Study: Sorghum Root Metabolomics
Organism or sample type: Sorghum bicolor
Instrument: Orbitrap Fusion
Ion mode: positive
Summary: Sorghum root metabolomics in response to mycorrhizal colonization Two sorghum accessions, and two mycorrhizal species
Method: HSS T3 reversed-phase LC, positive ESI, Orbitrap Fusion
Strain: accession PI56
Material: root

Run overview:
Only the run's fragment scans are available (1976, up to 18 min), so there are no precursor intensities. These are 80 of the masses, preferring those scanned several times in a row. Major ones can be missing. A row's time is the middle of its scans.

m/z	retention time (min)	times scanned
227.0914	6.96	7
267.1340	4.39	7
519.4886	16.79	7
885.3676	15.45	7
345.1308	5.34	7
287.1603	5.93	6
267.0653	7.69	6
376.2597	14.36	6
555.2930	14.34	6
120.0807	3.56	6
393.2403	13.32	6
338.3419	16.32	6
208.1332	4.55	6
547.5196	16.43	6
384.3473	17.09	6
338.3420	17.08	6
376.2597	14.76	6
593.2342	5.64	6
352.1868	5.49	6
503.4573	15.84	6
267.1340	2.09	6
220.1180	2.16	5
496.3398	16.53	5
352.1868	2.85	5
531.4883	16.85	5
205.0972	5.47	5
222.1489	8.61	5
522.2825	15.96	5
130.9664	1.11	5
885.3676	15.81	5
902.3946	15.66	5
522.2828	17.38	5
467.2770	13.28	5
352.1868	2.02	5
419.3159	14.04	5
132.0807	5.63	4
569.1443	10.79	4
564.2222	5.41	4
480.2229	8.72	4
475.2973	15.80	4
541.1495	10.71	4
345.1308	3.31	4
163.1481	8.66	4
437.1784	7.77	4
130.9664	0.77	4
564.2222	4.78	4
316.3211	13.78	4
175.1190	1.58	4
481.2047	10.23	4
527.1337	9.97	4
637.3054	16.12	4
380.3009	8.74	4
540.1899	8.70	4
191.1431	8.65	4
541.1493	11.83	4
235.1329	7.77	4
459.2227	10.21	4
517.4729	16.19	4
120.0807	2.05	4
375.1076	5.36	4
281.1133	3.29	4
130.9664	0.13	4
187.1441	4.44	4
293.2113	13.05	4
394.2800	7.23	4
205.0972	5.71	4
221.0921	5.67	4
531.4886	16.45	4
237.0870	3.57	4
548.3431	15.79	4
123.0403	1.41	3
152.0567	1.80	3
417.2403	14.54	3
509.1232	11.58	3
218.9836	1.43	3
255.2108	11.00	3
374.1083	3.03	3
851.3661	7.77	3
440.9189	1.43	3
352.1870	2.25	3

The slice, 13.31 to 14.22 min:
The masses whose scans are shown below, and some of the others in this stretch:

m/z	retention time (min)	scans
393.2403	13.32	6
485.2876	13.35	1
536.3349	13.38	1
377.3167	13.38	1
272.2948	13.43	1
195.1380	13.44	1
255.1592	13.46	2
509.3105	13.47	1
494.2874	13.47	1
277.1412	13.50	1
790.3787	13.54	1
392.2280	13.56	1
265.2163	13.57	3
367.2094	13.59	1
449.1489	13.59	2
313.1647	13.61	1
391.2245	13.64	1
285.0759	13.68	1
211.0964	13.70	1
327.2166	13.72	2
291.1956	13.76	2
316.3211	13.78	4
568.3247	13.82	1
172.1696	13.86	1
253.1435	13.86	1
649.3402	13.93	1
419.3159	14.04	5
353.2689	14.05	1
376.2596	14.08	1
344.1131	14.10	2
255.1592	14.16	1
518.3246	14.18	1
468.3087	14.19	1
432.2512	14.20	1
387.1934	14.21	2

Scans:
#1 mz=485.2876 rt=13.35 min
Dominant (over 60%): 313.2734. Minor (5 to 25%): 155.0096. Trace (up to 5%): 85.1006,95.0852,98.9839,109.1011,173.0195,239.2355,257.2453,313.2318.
[M+H]+ of C22H45O9P. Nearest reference: LPG 16:0; the fit is partial. The spectrum gives chain length, not branching or attachment site. Class: lysophosphatidylglycerol.
Fragment ions:
- m/z 313.2734 C19H37O3+
- m/z 239.2355 C16H31O+
- m/z 173.0195 C3H10O6P+
- m/z 155.0096 C3H8O5P+
- m/z 109.1011 C8H13+

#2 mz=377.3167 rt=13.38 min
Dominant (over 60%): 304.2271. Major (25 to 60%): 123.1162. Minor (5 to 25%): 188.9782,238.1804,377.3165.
C23H41N2O2+; most likely C23H40N2O2 as [M+H]+. No structure assigned.

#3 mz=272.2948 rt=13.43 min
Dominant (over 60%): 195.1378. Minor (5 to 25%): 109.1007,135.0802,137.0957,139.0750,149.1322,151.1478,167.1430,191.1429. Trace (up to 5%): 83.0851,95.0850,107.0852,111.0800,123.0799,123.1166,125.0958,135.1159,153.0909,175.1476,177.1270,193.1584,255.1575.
No confident match or formula.

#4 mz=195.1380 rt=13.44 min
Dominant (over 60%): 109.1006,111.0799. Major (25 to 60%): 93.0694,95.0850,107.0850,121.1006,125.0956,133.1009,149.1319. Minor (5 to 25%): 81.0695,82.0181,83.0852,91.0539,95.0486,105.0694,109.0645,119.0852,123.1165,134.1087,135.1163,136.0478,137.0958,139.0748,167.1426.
Ion formula C12H19O2+; adduct and structure open. Confidence 1.00.
Fragment ions:
- m/z 167.1426 C11H19O+ loss of CO
- m/z 149.1319 C11H17+ loss of CH2O2
- m/z 139.0748 C8H11O2+ loss of C4H8
- m/z 137.0958 C9H13O+ loss of C3H6O
- m/z 135.1163 C10H15+ loss of C2H4O2
- m/z 134.1087 C10H14+•
- m/z 133.1009 C10H13+ loss of C2H6O2
- m/z 125.0956 C8H13O+ loss of C4H6O
- m/z 123.1165 C9H15+ loss of C3H4O2
- m/z 121.1006 C9H13+ loss of C3H6O2
- m/z 119.0852 C9H11+ loss of C3H8O2
- m/z 111.0799 C7H11O+ loss of C5H8O
- m/z 109.1006 C8H13+ loss of C4H6O2
- m/z 109.0645 C7H9O+ loss of C5H10O
- m/z 107.0850 C8H11+ loss of C4H8O2
- m/z 105.0694 C8H9+ loss of C4H10O2
- m/z 95.0850 C7H11+
- m/z 95.0486 C6H7O+
- m/z 93.0694 C7H9+
- m/z 91.0539 C7H7+
- m/z 83.0852 C6H11+
- m/z 81.0695 C6H9+

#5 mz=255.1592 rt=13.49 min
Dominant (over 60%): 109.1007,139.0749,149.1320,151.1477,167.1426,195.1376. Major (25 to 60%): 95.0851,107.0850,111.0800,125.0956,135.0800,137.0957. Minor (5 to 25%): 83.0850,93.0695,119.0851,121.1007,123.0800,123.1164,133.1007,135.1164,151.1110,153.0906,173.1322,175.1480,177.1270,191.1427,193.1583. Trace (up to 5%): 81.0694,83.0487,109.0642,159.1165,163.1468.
Ion formula C14H23O4+; adduct and structure open. Confidence 1.00.
Fragment ions:
- m/z 195.1376 C12H19O2+ loss of C2H4O2
- m/z 193.1583 C13H21O+ loss of CH2O3
- m/z 191.1427 C13H19O+ loss of CH2O2 + H2O
- m/z 177.1270 C12H17O+ loss of C2H6O3
- m/z 175.1480 C13H19+ loss of CH4O4
- m/z 173.1322 C13H17+
- m/z 167.1426 C11H19O+ loss of C3H4O3
- m/z 153.0906 C9H13O2+
- m/z 151.1477 C11H19+
- m/z 151.1110 C10H15O+
- m/z 149.1320 C11H17+
- m/z 139.0749 C8H11O2+
- m/z 137.0957 C9H13O+
- m/z 135.1164 C10H15+
- m/z 135.0800 C9H11O+
- m/z 133.1007 C10H13+
- m/z 125.0956 C8H13O+
- m/z 123.1164 C9H15+
- m/z 123.0800 C8H11O+
- m/z 121.1007 C9H13+
- m/z 119.0851 C9H11+
- m/z 111.0800 C7H11O+
- m/z 109.1007 C8H13+
- m/z 109.0642 C7H9O+
- m/z 107.0850 C8H11+
- m/z 95.0851 C7H11+
- m/z 93.0695 C7H9+
- m/z 83.0850 C6H11+
- m/z 81.0694 C6H9+

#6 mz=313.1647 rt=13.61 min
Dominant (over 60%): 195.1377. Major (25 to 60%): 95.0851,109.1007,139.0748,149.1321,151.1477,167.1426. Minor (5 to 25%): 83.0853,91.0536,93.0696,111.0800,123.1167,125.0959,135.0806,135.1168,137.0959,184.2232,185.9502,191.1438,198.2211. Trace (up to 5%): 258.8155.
Ion formula probably C16H25O6+. Confidence 0.69.
Fragment ions:
- m/z 195.1377 C12H19O2+
- m/z 167.1426 C11H19O+
- m/z 151.1477 C11H19+
- m/z 149.1321 C11H17+
- m/z 139.0748 C8H11O2+
- m/z 137.0959 C9H13O+
- m/z 135.1168 C10H15+
- m/z 135.0806 C9H11O+
- m/z 125.0959 C8H13O+
- m/z 123.1167 C9H15+
- m/z 111.0800 C7H11O+
- m/z 109.1007 C8H13+
- m/z 95.0851 C7H11+
- m/z 93.0696 C7H9+
- m/z 91.0536 C7H7+
- m/z 83.0853 C6H11+

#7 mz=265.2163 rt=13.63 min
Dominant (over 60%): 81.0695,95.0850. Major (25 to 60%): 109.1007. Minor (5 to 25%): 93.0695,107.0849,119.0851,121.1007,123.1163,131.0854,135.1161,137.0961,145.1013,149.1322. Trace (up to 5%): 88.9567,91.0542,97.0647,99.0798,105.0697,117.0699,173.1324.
Ion formula C17H29O2+; adduct and structure open. Confidence 1.00.
Fragment ions:
- m/z 149.1322 C11H17+
- m/z 145.1013 C11H13+
- m/z 137.0961 C9H13O+
- m/z 135.1161 C10H15+
- m/z 131.0854 C10H11+
- m/z 123.1163 C9H15+
- m/z 121.1007 C9H13+
- m/z 119.0851 C9H11+
- m/z 109.1007 C8H13+
- m/z 107.0849 C8H11+
- m/z 105.0697 C8H9+
- m/z 95.0850 C7H11+
- m/z 93.0695 C7H9+
- m/z 81.0695 C6H9+

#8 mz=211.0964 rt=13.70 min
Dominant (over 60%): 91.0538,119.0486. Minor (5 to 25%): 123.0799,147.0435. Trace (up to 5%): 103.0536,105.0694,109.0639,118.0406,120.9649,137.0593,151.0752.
C11H15O4+; most likely C11H14O4 as [M+H]+. No structure assigned. Confidence 0.96.
Possible structures for C11H14O4 [M+H]+ (probability):
- methyl 3-(5-methoxy-4-oxocyclohex-2-en-1-yl)prop-2-enoate, COC(=O)C=CC1C=CC(=O)C(OC)C1 (0.09)
- COC(=O)C=CC1CC1C=CC(=O)OC (0.04)
- other (0.87)
Fragment ions:
- m/z 147.0435 C9H7O2+
- m/z 123.0799 C8H11O+ loss of C3H4O3
- m/z 119.0486 C8H7O+ loss of C3H8O3
- m/z 91.0538 C7H7+

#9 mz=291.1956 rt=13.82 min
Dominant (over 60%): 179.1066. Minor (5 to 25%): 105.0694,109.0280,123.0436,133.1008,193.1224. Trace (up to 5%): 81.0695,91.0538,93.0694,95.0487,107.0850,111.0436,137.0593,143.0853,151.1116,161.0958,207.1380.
Ion formula C18H27O3+; adduct and structure open. Confidence 1.00.
Fragment ions:
- m/z 193.1224 C12H17O2+ loss of C6H10O
- m/z 179.1066 C11H15O2+
- m/z 161.0958 C11H13O+
- m/z 133.1008 C10H13+
- m/z 123.0436 C7H7O2+
- m/z 109.0280 C6H5O2+
- m/z 105.0694 C8H9+

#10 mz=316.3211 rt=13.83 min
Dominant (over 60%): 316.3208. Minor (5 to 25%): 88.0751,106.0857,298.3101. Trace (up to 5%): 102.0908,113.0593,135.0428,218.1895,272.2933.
Ion formula C19H42NO2+; adduct and structure open. Confidence 1.00.
Fragment ions:
- m/z 316.3208 C19H42NO2+ (precursor)
- m/z 298.3101 C19H40NO+ loss of H2O
- m/z 272.2933 C17H38NO+ loss of C2H4O

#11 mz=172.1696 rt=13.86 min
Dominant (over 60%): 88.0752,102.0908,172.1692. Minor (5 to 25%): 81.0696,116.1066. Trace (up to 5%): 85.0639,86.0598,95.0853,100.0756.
C10H22NO+; most likely C10H21NO as [M+H]+. No structure assigned. Confidence 1.00.
Possible structures for C10H21NO [M+H]+ (probability):
- Decanamide, CCCCCCCCCC(N)=O (0.20)
- other (0.80)
Fragment ions:
- m/z 172.1692 C10H22NO+ (precursor)
- m/z 116.1066 C6H14NO+ loss of C4H8
- m/z 102.0908 C5H12NO+ loss of C5H10
- m/z 100.0756 C5H10NO+ loss of C5H12
- m/z 95.0853 C7H11+
- m/z 88.0752 C4H10NO+ loss of C6H12
- m/z 85.0639 C5H9O+ loss of C5H13N
- m/z 81.0696 C6H9+

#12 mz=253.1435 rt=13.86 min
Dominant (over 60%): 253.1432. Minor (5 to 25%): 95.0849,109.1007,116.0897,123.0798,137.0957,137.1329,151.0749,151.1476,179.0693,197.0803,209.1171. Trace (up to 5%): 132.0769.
C14H21O4+; most likely C14H20O4 as [M+H]+. No structure assigned. Confidence 0.91.
Possible structures for C14H20O4 [M+H]+ (probability):
- CCC(C)C(=O)C1=C(O)C(C)=C(O)C(C)(C)C1=O (0.06)
- 3,6-ditert-butylcyclohexane-1,2,4,5-tetrone, CC(C)(C)C1C(=O)C(=O)C(C(C)(C)C)C(=O)C1=O (0.05)
- 3,5-ditert-butyl-6-oxopyran-2-carboxylic acid, CC(C)(C)c1cc(C(C)(C)C)c(=O)oc1C(=O)O (0.03)
- CC(C)(C)C12OC1C(=O)C1(C(C)(C)C)OC1C2=O (0.03)
- other (0.83)
Fragment ions:
- m/z 253.1432 C14H21O4+ (precursor)
- m/z 209.1171 C12H17O3+ loss of C2H4O
- m/z 197.0803 C10H13O4+ loss of C4H8
- m/z 179.0693 C10H11O3+ loss of C4H10O
- m/z 151.1476 C11H19+
- m/z 151.0749 C9H11O2+
- m/z 137.1329 C10H17+
- m/z 137.0957 C9H13O+
- m/z 123.0798 C8H11O+
- m/z 109.1007 C8H13+
- m/z 95.0849 C7H11+

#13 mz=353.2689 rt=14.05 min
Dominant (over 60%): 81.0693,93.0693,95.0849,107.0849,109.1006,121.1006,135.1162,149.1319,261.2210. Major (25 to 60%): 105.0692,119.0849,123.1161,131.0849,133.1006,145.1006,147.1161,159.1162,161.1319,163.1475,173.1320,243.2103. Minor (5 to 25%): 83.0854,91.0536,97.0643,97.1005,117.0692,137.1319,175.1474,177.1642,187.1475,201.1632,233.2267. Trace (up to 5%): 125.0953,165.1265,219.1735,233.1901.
[M+H]+ of MG 18:3, C21H36O4. Confidence 0.92.
Fragment ions:
- m/z 261.2210 C18H29O+ loss of C3H8O3
- m/z 243.2103 C18H27+
- m/z 233.1901 C16H25O+
- m/z 187.1475 C14H19+
- m/z 175.1474 C13H19+
- m/z 173.1320 C13H17+
- m/z 165.1265 C11H17O+
- m/z 163.1475 C12H19+
- m/z 161.1319 C12H17+
- m/z 159.1162 C12H15+
- m/z 149.1319 C11H17+
- m/z 147.1161 C11H15+
- m/z 145.1006 C11H13+
- m/z 137.1319 C10H17+
- m/z 135.1162 C10H15+
- m/z 133.1006 C10H13+
- m/z 131.0849 C10H11+
- m/z 125.0953 C8H13O+
- m/z 123.1161 C9H15+
- m/z 121.1006 C9H13+
- m/z 119.0849 C9H11+
- m/z 117.0692 C9H9+
- m/z 109.1006 C8H13+
- m/z 107.0849 C8H11+
- m/z 105.0692 C8H9+
- m/z 97.1005 C7H13+
- m/z 97.0643 C6H9O+
- m/z 95.0849 C7H11+
- m/z 93.0693 C7H9+
- m/z 91.0536 C7H7+
- m/z 83.0854 C6H11+
- m/z 81.0693 C6H9+

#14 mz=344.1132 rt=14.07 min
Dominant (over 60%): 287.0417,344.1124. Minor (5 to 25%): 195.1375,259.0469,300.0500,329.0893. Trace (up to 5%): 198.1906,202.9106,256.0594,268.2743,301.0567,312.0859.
Ion C18H18NO6+; neutral C18H17NO6, RDBE 11; structure open.
Fragment ions:
- m/z 344.1124 C18H18NO6+ (precursor)
- m/z 312.0859 C17H14NO5+ loss of CH4O
- m/z 300.0500 C15H10NO6+ loss of C3H8
- m/z 287.0417 C14H9NO6+•
- m/z 259.0469 C13H9NO5+•
- m/z 256.0594 C14H10NO4+ loss of C4H8O2

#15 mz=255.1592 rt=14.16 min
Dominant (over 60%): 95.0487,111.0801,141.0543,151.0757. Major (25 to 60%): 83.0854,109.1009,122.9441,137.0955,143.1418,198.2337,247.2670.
Ion formula probably C14H23O4+. Confidence 0.71.
Possible structures for C14H22O4 [M+H]+ (probability):
- 3-[1,2,2-tris(prop-2-enoxy)ethoxy]prop-1-ene, C=CCOC(OCC=C)C(OCC=C)OCC=C (0.22)
- CCOC(=O)C1C=CCC2OC(CC)(CC)OC21 (0.04)
- hept-6-enoyl hept-6-eneperoxoate, C=CCCCCC(=O)OOC(=O)CCCCC=C (0.04)
- other (0.70)
Fragment ions:
- m/z 151.0757 C9H11O2+
- m/z 143.1418 C9H19O+
- m/z 141.0543 C7H9O3+
- m/z 137.0955 C9H13O+
- m/z 111.0801 C7H11O+
- m/z 109.1009 C8H13+
- m/z 95.0487 C6H7O+
- m/z 83.0854 C6H11+

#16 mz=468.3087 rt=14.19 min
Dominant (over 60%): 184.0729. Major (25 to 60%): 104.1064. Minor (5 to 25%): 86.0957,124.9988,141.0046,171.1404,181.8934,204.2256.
LPC 14:0, C22H46NO7P, [M+H]+; lysophosphatidylcholine by its class-specific fragments.
Fragment ions:
- m/z 184.0729 C5H15NO4P+
- m/z 124.9988 C2H6O4P+
- m/z 104.1064 C5H14NO+
- m/z 86.0957 C5H12N+

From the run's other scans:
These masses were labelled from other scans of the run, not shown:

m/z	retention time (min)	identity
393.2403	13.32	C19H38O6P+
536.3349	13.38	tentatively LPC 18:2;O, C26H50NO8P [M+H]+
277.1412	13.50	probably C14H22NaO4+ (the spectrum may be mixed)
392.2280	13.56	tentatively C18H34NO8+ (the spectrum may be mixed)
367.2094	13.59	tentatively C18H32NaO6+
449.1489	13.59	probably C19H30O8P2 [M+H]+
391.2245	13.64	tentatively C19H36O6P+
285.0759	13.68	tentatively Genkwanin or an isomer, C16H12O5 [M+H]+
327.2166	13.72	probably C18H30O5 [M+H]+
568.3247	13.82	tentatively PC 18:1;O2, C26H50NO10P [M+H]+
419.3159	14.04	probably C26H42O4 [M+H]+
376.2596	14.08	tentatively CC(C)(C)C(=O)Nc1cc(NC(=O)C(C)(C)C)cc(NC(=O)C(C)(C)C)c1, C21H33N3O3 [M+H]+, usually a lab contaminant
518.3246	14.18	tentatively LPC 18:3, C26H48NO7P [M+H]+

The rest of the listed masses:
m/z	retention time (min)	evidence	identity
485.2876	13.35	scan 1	tentatively LPG 16:0 or an isomer, C22H45O9P [M+H]+
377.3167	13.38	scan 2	probably C23H40N2O2 [M+H]+
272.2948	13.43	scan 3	unlabelled
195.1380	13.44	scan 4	C12H19O2+
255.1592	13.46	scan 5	C14H23O4+
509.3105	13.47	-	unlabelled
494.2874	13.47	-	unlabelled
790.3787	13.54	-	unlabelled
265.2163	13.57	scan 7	C17H29O2+
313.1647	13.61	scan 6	tentatively C16H25O6+
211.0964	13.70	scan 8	probably C11H14O4 [M+H]+
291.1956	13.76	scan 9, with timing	probably [M+H-2H2O]+ of the molecule that gives 327.2166 (C18H30O5)
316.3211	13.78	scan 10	C19H42NO2+
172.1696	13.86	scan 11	probably C10H21NO [M+H]+
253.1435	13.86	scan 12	probably C14H20O4 [M+H]+
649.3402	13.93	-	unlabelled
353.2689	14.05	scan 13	MG 18:3, C21H36O4 [M+H]+
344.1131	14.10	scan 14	C18H18NO6+
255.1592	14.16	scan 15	tentatively C14H23O4+
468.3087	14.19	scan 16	LPC 14:0, C22H46NO7P [M+H]+
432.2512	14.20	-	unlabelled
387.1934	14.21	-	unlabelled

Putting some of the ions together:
- At 13.72 min, 2 masses probably come from one molecule, C18H30O5: 327.2166 [M+H]+ and 291.1956 [M+H-2H2O]+.